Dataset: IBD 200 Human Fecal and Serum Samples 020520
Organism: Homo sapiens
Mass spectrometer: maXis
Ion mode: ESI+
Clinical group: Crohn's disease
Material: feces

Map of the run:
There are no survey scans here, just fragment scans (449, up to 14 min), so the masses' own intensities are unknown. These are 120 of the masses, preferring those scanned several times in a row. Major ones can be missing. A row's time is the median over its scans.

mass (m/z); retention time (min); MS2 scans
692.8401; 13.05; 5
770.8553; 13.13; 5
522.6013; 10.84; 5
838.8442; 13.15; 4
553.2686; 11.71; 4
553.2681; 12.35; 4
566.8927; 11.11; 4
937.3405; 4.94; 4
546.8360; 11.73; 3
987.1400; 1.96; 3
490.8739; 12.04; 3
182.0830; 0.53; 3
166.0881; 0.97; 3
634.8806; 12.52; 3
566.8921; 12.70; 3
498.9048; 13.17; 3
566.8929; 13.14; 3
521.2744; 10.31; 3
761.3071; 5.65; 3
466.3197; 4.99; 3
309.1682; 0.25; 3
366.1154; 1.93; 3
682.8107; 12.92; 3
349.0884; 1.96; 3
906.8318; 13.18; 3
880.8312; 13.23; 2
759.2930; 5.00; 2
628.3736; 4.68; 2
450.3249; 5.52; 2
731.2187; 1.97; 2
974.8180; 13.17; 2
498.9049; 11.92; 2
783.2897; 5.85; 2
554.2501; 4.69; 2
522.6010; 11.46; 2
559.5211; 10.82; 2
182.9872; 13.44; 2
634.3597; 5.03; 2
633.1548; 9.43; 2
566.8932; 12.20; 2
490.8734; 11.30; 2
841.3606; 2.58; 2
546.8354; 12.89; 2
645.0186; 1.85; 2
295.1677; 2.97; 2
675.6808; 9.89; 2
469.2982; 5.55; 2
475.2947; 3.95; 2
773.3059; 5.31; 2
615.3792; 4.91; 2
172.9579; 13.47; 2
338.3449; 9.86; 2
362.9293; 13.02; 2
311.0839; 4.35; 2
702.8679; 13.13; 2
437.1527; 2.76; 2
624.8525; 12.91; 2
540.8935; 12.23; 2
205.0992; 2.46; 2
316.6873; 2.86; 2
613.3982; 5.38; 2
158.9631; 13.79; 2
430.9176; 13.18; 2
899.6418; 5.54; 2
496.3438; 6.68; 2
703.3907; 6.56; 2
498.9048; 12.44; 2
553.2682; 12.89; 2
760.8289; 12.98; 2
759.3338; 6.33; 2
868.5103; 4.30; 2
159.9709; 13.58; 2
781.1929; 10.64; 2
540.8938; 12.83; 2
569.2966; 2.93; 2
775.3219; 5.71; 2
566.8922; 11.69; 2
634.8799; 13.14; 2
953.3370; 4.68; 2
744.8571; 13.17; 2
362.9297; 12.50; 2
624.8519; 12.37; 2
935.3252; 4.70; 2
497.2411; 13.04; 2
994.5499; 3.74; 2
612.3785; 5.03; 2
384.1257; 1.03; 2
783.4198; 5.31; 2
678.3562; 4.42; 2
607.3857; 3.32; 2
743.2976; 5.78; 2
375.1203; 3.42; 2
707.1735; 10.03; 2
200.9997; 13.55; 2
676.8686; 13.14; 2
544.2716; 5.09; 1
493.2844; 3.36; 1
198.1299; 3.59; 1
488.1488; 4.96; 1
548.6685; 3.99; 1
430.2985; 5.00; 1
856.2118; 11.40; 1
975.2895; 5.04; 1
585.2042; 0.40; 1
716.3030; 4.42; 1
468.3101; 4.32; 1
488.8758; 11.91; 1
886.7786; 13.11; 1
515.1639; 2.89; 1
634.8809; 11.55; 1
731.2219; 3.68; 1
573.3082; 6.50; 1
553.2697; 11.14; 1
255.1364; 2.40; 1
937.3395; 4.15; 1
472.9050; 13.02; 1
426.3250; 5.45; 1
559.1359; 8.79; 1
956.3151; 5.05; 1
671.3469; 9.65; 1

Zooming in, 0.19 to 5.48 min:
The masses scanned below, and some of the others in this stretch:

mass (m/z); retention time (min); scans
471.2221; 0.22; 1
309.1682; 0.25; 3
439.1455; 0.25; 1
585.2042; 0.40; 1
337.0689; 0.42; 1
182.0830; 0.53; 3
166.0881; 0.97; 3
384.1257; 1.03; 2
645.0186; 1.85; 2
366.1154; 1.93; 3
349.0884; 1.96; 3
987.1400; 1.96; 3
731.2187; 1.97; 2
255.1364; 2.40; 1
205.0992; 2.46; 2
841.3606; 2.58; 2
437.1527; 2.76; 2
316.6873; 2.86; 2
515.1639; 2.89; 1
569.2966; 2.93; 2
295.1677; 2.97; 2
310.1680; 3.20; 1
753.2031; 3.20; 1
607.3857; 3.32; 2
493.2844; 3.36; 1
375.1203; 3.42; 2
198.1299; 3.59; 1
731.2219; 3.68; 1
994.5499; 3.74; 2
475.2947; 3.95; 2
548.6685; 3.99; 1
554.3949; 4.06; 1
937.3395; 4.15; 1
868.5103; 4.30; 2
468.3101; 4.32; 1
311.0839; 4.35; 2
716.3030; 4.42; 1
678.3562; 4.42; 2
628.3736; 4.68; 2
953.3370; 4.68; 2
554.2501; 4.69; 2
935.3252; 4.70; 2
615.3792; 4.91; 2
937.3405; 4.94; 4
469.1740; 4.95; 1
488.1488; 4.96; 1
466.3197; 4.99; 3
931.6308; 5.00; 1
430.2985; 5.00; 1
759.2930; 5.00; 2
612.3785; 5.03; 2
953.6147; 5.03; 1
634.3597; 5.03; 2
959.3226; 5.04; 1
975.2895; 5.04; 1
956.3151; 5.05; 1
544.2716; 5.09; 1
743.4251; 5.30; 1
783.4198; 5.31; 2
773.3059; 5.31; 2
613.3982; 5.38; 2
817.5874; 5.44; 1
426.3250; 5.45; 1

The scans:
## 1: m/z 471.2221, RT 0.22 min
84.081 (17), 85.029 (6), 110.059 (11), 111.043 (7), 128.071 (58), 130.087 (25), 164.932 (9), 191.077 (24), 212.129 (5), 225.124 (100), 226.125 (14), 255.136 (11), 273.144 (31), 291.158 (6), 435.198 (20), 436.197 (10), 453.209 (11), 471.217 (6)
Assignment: The ion is C18H35N2O12+. Confidence 0.98.
Assigned peaks: m/z 84.081 C5H10N+ | m/z 85.029 C4H5O2+ | m/z 128.071 C6H10NO2+ | m/z 130.087 C6H12NO2+ | m/z 212.129 C11H18NO3+ | m/z 225.124 C11H17N2O3+ | m/z 255.136 C12H19N2O4+ | m/z 435.198 C18H31N2O10+ | m/z 453.209 C18H33N2O11+ | m/z 471.217 C18H35N2O12+ precursor

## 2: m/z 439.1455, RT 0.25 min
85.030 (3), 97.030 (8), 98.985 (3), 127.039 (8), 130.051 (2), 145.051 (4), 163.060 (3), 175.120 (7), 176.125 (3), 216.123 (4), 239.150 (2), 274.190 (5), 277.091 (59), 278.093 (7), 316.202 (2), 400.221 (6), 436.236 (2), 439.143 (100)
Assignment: Likely formula C15H28O13 ([M+Na]+, ion C15H28NaO13+). Confidence 0.91.
Assigned peaks: m/z 127.039 C6H7O3+ | m/z 277.091 C9H18NaO8+ | m/z 439.143 C15H28NaO13+ precursor

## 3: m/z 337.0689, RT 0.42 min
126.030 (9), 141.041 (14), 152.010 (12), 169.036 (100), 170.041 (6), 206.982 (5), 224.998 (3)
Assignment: The ion is C10H9N8O6+. Confidence 0.96.
Assigned peaks: m/z 126.030 C4H4N3O2+ | m/z 169.036 C5H5N4O3+

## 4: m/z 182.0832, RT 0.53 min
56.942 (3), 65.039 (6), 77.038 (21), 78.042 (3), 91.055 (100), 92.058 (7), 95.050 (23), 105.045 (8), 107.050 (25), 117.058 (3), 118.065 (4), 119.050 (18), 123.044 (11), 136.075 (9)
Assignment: The ion is C9H12NO3+. Confidence 1.00. Likely class: Carboxylic acids and derivatives.
Assigned peaks: m/z 65.039 C5H5+ | m/z 77.038 C6H5+ | m/z 91.055 C7H7+ | m/z 95.050 C6H7O+ | m/z 107.050 C7H7O+ | m/z 119.050 C8H7O+ | m/z 123.044 C7H7O2+

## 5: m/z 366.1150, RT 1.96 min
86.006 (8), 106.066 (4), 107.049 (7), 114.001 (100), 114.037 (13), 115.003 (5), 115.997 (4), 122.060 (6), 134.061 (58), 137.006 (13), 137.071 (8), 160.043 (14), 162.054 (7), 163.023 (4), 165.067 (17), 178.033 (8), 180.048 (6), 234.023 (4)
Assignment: C16H19N3O5S, seen as [M+H]+. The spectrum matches Amoxicillin, CC1(C)SC2C(NC(=O)C(N)c3ccc(O)cc3)C(=O)N2C1C(=O)O (MSI level 2). Class: Organoheterocyclic compounds > Lactams.
Assigned peaks: m/z 86.006 C3H4NS+ | m/z 106.066 C7H8N+ | m/z 107.049 C7H7O+ | m/z 114.001 C4H4NOS+ | m/z 114.037 C5H8NS+ | m/z 122.060 C7H8NO+ | m/z 134.061 C8H8NO+ | m/z 137.006 C7H5OS+ | m/z 137.071 C7H9N2O+ | m/z 160.043 C6H10NO2S+ | m/z 165.067 C8H9N2O2+ | m/z 178.033 C9H8NOS+ | m/z 180.048 C9H10NOS+ | m/z 234.023 C11H8NO3S+

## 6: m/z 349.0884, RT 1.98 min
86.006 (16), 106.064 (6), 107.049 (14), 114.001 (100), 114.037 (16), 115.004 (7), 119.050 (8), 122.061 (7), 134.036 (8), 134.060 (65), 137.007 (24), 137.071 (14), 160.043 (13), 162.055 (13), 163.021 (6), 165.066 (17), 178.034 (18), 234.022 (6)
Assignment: Likely formula C16H16N2O5S ([M+H]+, ion C16H17N2O5S+). Confidence 0.96.
Assigned peaks: m/z 86.006 C3H4NS+ | m/z 107.049 C7H7O+ | m/z 114.001 C4H4NOS+ | m/z 114.037 C5H8NS+ | m/z 119.050 C8H7O+ | m/z 122.061 C7H8NO+ | m/z 134.060 C8H8NO+ | m/z 137.007 C7H5OS+ | m/z 137.071 C7H9N2O+ | m/z 160.043 C6H10NO2S+ | m/z 162.055 C9H8NO2+ | m/z 163.021 C9H7OS+ | m/z 165.066 C8H9N2O2+ | m/z 178.034 C9H8NOS+ | m/z 234.022 C11H8NO3S+

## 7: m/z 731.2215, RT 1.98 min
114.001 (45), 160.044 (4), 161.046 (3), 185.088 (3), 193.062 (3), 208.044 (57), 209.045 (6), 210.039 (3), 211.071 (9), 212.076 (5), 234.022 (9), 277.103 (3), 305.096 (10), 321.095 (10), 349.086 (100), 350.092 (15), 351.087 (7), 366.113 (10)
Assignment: The ion is C32H39N6O10S2+. Confidence 1.00. Likely class: Peptidomimetics.
Assigned peaks: m/z 114.001 C4H4NOS+ | m/z 208.044 C10H10NO2S+

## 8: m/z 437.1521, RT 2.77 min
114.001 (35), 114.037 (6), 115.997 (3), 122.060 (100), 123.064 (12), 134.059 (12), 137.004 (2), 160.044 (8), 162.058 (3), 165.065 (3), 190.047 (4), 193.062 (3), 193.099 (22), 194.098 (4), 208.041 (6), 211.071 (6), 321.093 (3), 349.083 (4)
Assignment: Likely formula C19H24N4O6S ([M+H]+, ion C19H25N4O6S+). Confidence 0.97. Likely class: Peptidomimetics.
Possible structures for C19H24N4O6S [M+H]+ (probability): CC(N)C(=O)NC(C(=O)NC1C(=O)N2C1SC(C)(C)C2C(=O)O)c1ccc(O)cc1 (in silico), p=0.21 | not listed, p=0.79
Assigned peaks: m/z 114.001 C4H4NOS+ | m/z 114.037 C5H8NS+ | m/z 122.060 C7H8NO+ | m/z 134.059 C6H6N4+• | m/z 160.044 C6H10NO2S+ | m/z 190.047 C5H8N3O5+ | m/z 193.099 C10H13N2O2+ | m/z 211.071 C9H11N2O4+

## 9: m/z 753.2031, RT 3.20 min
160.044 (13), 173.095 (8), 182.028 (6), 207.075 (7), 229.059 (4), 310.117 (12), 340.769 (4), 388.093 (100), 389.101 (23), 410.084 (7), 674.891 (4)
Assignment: The ion is C32H38N6NaO10S2+. This ion alone may not settle the call. Confidence 0.96.
Assigned peaks: m/z 160.044 C6H10NO2S+ | m/z 173.095 C10H14NaO+ | m/z 182.028 C8H8NO2S+

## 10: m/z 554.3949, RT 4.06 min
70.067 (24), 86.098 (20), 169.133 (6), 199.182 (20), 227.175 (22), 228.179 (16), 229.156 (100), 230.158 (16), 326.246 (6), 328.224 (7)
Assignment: Likely formula C28H51N5O6 ([M+H]+, ion C28H52N5O6+). Confidence 0.98. Likely class: Polypeptides.
Assigned peaks: m/z 199.182 C11H23N2O+ | m/z 229.156 C11H21N2O3+ | m/z 326.246 C17H32N3O3+ | m/z 328.224 C16H30N3O4+

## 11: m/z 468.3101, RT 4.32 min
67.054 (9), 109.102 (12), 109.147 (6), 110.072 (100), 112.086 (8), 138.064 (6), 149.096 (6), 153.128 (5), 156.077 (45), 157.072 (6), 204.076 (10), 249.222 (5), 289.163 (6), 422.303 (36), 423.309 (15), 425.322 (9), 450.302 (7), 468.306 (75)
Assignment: The ion is C24H42N3O6+. Confidence 0.97.
Possible structures for C24H41N3O6 [M+H]+ (probability): O=C(O)CCCCCCCCCCCCCCCC(O)C(=O)NC(Cc1cnc[nH]1)C(=O)O (in silico), p=0.10 | CCCCCCCCC1OOC(CCCCCCCC(=O)NC(Cc2cnc[nH]2)C(=O)O)O1 (in silico), p=0.05 | not listed, p=0.85
Assigned peaks: m/z 67.054 C5H7+ | m/z 109.102 C8H13+ | m/z 110.072 C5H8N3+ | m/z 149.096 C10H13O+ | m/z 153.128 C10H17O+ | m/z 156.077 C6H10N3O2+ | m/z 204.076 C10H10N3O2+ | m/z 249.222 C17H29O+ | m/z 422.303 C23H40N3O4+ | m/z 468.306 C24H42N3O6+ precursor

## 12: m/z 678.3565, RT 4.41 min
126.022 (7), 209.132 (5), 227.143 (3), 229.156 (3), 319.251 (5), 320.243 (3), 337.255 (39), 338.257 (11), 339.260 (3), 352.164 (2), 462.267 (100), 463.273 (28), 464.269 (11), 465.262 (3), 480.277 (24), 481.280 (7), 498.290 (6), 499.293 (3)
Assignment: Likely formula C32H55NO12S ([M+H]+, ion C32H56NO12S+). Confidence 0.94. Likely class: Steroids and steroid derivatives.
Possible structures for C32H55NO12S [M+H]+ (probability): CC(CCC(=O)NCCS(=O)(=O)O)C1CCC2C3C(O)CC4CC(OC5OC(CO)C(O)C(O)C5O)CCC4(C)C3CC(O)C12C, p=0.43 | not listed, p=0.57
Assigned peaks: m/z 126.022 C2H8NO3S+ | m/z 337.255 C24H33O+ | m/z 498.290 C26H44NO6S+

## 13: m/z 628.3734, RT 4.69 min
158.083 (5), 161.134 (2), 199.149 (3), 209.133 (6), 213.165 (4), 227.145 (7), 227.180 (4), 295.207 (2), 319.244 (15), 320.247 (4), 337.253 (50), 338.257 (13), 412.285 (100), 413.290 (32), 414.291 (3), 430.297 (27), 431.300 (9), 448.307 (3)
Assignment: Likely formula C32H53NO11 ([M+H]+, ion C32H54NO11+). Confidence 0.98. Likely class: Steroids and steroid derivatives.
Possible structures for C32H53NO11 [M+H]+ (probability): CC(CCC(=O)NCC(=O)O)C1CCC2C3C(O)CC4CC(OC5OC(CO)C(O)C(O)C5O)CCC4(C)C3CC(O)C12C (in silico), p=0.18 | not listed, p=0.82
Assigned peaks: m/z 209.133 C16H17+ | m/z 227.145 C16H19O+ | m/z 227.180 C17H23+ | m/z 319.244 C24H31+ | m/z 337.253 C24H33O+ | m/z 412.285 C23H40O6+• | m/z 430.297 C26H40NO4+

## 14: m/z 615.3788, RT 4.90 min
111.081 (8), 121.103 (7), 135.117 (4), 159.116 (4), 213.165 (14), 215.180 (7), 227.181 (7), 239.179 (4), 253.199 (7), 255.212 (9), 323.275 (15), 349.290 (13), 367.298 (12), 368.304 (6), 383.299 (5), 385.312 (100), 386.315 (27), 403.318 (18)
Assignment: Likely formula C32H54O11 ([M+H]+, ion C32H55O11+). Confidence 0.91. Likely class: Steroids and steroid derivatives.
Assigned peaks: m/z 111.081 C7H11O+ | m/z 121.103 C9H13+ | m/z 135.117 C10H15+ | m/z 213.165 C16H21+ | m/z 215.180 C16H23+ | m/z 227.181 C17H23+ | m/z 255.212 C19H27+ | m/z 323.275 C24H35+ | m/z 385.312 C26H41O2+

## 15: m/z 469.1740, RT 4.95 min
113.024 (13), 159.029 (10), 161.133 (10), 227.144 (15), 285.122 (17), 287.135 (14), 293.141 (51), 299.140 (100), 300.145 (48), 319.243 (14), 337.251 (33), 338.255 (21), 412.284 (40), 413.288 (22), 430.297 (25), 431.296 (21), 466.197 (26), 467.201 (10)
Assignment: Tentative composition C22H29O11+. Much of the strong signal is not assigned to this ion.

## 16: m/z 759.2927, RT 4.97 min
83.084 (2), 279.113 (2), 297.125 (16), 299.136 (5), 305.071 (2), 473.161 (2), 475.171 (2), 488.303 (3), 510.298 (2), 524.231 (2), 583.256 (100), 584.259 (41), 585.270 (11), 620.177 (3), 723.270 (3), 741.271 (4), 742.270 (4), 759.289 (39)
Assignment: Likely formula C39H42N4O12 ([M+H]+, ion C39H43N4O12+). Confidence 0.94. Likely class: Tetrapyrroles and derivatives.
Assigned peaks: m/z 297.125 C17H17N2O3+ | m/z 759.289 C39H43N4O12+ precursor

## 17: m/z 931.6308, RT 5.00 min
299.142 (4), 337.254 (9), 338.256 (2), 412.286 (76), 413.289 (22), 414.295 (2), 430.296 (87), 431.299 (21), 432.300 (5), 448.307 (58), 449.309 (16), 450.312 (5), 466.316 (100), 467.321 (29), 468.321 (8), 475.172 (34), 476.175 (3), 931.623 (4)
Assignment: The ion is C52H87N2O12+. Confidence 1.00. Likely class: Steroids and steroid derivatives.
Assigned peaks: m/z 337.254 C24H33O+ | m/z 412.286 C26H38NO3+ | m/z 430.296 C26H40NO4+ | m/z 448.307 C26H42NO5+ | m/z 466.316 C26H44NO6+ | m/z 931.623 C52H87N2O12+ precursor

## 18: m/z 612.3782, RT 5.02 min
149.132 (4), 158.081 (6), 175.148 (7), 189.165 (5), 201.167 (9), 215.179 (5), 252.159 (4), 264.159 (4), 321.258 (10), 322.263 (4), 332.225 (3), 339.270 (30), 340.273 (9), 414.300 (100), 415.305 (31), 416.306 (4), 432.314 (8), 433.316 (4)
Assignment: Likely formula C32H53NO10 ([M+H]+, ion C32H54NO10+). Confidence 0.94. Likely class: Steroids and steroid derivatives.
Possible structures for C32H53NO10 [M+H]+ (probability): CC(CCC(=O)NCC(=O)O)C1CCC2C3C(O)CC4CC(OC5OC(CO)C(O)C(O)C5O)CCC4(C)C3CCC12C (in silico), p=0.11 | CC(CCC(=O)NCC(=O)O)C1CCC2C3CCC4CC(OC5OC(CO)C(O)C(O)C5O)CCC4(C)C3CC(O)C12C, p=0.06 | not listed, p=0.83
Assigned peaks: m/z 158.081 C7H12NO3+ | m/z 175.148 C13H19+ | m/z 189.165 C14H21+ | m/z 321.258 C24H33+ | m/z 339.270 C24H35O+ | m/z 414.300 C26H40NO3+ | m/z 432.314 C26H42NO4+

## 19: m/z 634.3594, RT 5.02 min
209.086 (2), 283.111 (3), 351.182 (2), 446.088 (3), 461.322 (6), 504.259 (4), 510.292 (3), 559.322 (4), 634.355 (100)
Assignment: Comes out with scan 18, and together they fit one molecule, C32H53NO10, as [M+H]+ there and [M+Na]+ here. The ion is then C32H53NNaO10+.

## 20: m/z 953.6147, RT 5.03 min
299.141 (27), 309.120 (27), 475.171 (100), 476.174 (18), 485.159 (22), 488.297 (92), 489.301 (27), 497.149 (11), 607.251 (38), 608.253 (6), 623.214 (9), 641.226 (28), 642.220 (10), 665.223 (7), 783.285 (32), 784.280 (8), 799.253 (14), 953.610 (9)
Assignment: Tentative composition C52H86N2NaO12+.

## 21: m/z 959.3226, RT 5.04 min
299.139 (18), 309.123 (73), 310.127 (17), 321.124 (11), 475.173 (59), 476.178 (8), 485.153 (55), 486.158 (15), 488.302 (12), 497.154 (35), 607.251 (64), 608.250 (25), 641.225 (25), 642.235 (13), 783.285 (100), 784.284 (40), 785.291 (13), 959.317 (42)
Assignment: Likely formula C45H52N4O18 ([M+Na]+, ion C45H52N4NaO18+). Confidence 0.91. Likely class: Tetrapyrroles and derivatives.
Possible structures for C45H52N4O18 [M+Na]+ (probability): Bilirubin diglucuronide, C=CC1=C(C)C(=Cc2[nH]c(Cc3[nH]c(C=C4NC(=O)C(C)=C4C=C)c(C)c3CCC(=O)OC3OC(C(=O)O)C(O)C(O)C3O)c(CCC(=O)OC3OC(C(=O)O)C(O)C(O)C3O)c2C)NC1=O, p=0.18 | not listed, p=0.82
Assigned peaks: m/z 309.123 C16H18N2NaO3+ | m/z 321.124 C19H17N2O3+ | m/z 959.317 C45H52N4NaO18+ precursor

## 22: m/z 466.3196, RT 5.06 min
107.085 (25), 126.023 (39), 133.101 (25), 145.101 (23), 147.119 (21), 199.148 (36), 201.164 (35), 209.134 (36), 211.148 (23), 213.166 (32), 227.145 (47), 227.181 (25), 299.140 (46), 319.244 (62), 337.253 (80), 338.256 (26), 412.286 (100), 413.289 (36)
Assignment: Level 3: C26H43NO6 | [M+H]+ | glycocholic acid or isomer | CC(CCC(=O)NCC(=O)O)C1CCC2C3C(O)CC4CC(O)CCC4(C)C3CC(O)C12C. Class: Lipids and lipid-like molecules > Steroids and steroid derivatives.
Assigned peaks: m/z 107.085 C8H11+ | m/z 133.101 C10H13+ | m/z 145.101 C11H13+ | m/z 199.148 C15H19+ | m/z 201.164 C15H21+ | m/z 209.134 C16H17+ | m/z 211.148 C16H19+ | m/z 227.145 C16H19O+ | m/z 227.181 C17H23+ | m/z 319.244 C24H31+ | m/z 337.253 C24H33O+ | m/z 412.286 C26H38NO3+

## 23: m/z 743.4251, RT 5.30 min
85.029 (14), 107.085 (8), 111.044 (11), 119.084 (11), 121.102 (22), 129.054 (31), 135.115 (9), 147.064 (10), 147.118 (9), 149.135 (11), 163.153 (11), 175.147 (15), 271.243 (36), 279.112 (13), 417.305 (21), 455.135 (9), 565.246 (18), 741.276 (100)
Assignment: Tentative composition C38H63O14+.

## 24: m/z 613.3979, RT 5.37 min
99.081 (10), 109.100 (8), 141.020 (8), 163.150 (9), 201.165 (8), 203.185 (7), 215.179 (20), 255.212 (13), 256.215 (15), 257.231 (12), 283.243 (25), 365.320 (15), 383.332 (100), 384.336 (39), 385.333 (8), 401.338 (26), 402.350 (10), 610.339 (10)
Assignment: Likely formula C33H56O10 ([M+H]+, ion C33H57O10+). Confidence 0.77. Likely class: Steroids and steroid derivatives.
Possible structures for C33H56O10 [M+H]+ (probability): cholestane-3,7,12,25-tetrol-3-glucuronide, CC(CCCC(C)(C)O)C1CCC2C3C(O)CC4CC(OC5OC(C(=O)O)C(O)C(O)C5O)CCC4(C)C3CC(O)C12C, p=0.16 | not listed, p=0.84
Assigned peaks: m/z 99.081 C6H11O+ | m/z 141.020 C6H5O4+ | m/z 201.165 C15H21+ | m/z 215.179 C16H23+ | m/z 255.212 C19H27+ | m/z 283.243 C21H31+ | m/z 383.332 C27H43O+ | m/z 385.333 C23H45O4+

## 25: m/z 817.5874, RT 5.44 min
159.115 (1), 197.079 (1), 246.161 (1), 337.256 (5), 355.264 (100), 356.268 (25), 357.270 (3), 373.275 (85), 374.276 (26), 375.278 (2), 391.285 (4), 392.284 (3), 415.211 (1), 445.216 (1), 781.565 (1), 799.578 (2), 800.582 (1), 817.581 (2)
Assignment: The ion is C48H81O10+. Confidence 1.00. Likely class: Steroids and steroid derivatives.
Assigned peaks: m/z 355.264 C24H35O2+ | m/z 373.275 C24H37O3+ | m/z 817.581 C48H81O10+ precursor

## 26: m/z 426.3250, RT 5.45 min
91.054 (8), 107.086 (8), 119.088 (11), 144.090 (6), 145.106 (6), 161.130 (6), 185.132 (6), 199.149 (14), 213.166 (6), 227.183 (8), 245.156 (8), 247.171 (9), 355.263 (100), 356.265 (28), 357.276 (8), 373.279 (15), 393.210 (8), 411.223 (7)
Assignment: Likely formula C24H40O5 ([M+NH4]+, ion C24H44NO5+). Confidence 0.82. Likely class: Steroids and steroid derivatives. This scan alone may not settle the call.
Possible structures for C24H40O5 [M+NH4]+ (probability): Muricholic acid, CC(CCC(=O)O)C1CCC2C3C(O)C(O)C4CC(O)CCC4(C)C3CCC12C, p=0.23 | cholic acid, CC(CCC(=O)O)C1CCC2C3C(O)CC4CC(O)CCC4(C)C3CC(O)C12C, p=0.09 | 1,3,12-Trihydroxycholan-24-oic acid, CC(CCC(=O)O)C1CCC2C3CCC4CC(O)CC(O)C4(C)C3CC(O)C12C, p=0.04 | not listed, p=0.64
Assigned peaks: m/z 91.054 C7H7+ | m/z 107.086 C8H11+ | m/z 199.149 C15H19+ | m/z 213.166 C16H21+ | m/z 355.263 C24H35O2+

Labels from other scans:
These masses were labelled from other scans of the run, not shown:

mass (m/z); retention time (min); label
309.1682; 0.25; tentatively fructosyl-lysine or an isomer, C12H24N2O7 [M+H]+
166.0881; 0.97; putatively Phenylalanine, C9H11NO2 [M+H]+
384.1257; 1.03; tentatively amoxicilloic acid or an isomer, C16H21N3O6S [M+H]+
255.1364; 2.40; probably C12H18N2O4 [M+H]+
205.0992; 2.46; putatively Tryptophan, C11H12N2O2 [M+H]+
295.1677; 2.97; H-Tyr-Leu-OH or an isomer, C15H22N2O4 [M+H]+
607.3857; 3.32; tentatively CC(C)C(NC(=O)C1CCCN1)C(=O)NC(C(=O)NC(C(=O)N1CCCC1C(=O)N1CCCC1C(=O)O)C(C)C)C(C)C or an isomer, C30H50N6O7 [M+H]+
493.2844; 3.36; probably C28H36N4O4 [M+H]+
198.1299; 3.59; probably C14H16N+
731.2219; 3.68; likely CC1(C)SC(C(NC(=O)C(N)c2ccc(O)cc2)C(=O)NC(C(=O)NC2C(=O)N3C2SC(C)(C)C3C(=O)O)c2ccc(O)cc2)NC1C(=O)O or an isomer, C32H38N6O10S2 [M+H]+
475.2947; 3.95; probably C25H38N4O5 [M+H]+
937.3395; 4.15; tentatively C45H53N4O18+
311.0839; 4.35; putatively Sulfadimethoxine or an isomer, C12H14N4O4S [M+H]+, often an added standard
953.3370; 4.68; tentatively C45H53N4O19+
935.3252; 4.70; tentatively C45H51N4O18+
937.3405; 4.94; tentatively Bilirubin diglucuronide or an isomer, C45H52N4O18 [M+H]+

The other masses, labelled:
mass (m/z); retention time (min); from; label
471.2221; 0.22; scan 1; C18H35N2O12+
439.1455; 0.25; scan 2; probably C15H28O13 [M+Na]+
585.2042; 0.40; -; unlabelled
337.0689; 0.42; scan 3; C10H9N8O6+
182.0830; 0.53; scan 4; C9H12NO3+
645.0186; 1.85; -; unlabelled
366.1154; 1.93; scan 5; putatively Amoxicillin, C16H19N3O5S [M+H]+
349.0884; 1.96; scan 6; probably C16H16N2O5S [M+H]+
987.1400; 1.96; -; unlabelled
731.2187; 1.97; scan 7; C32H39N6O10S2+
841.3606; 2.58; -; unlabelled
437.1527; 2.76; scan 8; probably C19H24N4O6S [M+H]+
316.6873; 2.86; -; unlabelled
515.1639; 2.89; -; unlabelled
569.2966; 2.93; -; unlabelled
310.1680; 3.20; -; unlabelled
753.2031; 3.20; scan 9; probably C32H38N6NaO10S2+
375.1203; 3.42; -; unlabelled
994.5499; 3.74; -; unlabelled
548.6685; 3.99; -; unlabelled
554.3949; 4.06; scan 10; probably C28H51N5O6 [M+H]+
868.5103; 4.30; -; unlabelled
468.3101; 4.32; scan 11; C24H42N3O6+
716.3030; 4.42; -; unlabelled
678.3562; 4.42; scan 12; probably C32H55NO12S [M+H]+
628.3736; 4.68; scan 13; probably C32H53NO11 [M+H]+
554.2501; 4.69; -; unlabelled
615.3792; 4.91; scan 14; probably C32H54O11 [M+H]+
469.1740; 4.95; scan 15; tentatively C22H29O11+ (the spectrum may be mixed)
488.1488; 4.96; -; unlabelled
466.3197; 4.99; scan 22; tentatively glycocholic acid or an isomer, C26H43NO6 [M+H]+
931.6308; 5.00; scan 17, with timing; probably [2M+H]+ of the molecule that gives 466.3197 (tentatively glycocholic acid or an isomer)
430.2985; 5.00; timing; probably [M+H-2H2O]+ of the molecule that gives 466.3197 (tentatively glycocholic acid or an isomer)
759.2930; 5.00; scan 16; probably C39H42N4O12 [M+H]+
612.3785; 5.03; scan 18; probably C32H53NO10 [M+H]+
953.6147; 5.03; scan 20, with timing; probably [2M+Na]+ of the molecule that gives 466.3197 (tentatively glycocholic acid or an isomer)
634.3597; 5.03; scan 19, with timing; probably [M+Na]+ of the molecule that gives 612.3785 (C32H53NO10)
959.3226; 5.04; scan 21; probably C45H52N4O18 [M+Na]+
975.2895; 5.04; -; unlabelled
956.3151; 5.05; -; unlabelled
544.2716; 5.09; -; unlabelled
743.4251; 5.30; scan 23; tentatively C38H63O14+
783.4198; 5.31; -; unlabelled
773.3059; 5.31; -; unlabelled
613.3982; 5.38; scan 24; probably C33H56O10 [M+H]+
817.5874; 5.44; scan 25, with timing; probably [2M+H]+ of the molecule that gives 426.3250 (C24H40O5)
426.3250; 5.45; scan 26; probably C24H40O5 [M+NH4]+

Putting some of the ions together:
- At 4.99 min, 4 masses probably come from one molecule, tentatively glycocholic acid or an isomer (C26H43NO6): 466.3197 [M+H]+, 430.2985 [M+H-2H2O]+, 931.6308 [2M+H]+ and 953.6147 [2M+Na]+.
- At 5.03 min, 2 masses probably come from one molecule, C32H53NO10: 612.3785 [M+H]+ and 634.3597 [M+Na]+.
- At 5.45 min, 2 masses probably come from one molecule, C24H40O5: 426.3250 [M+NH4]+ and 817.5874 [2M+H]+.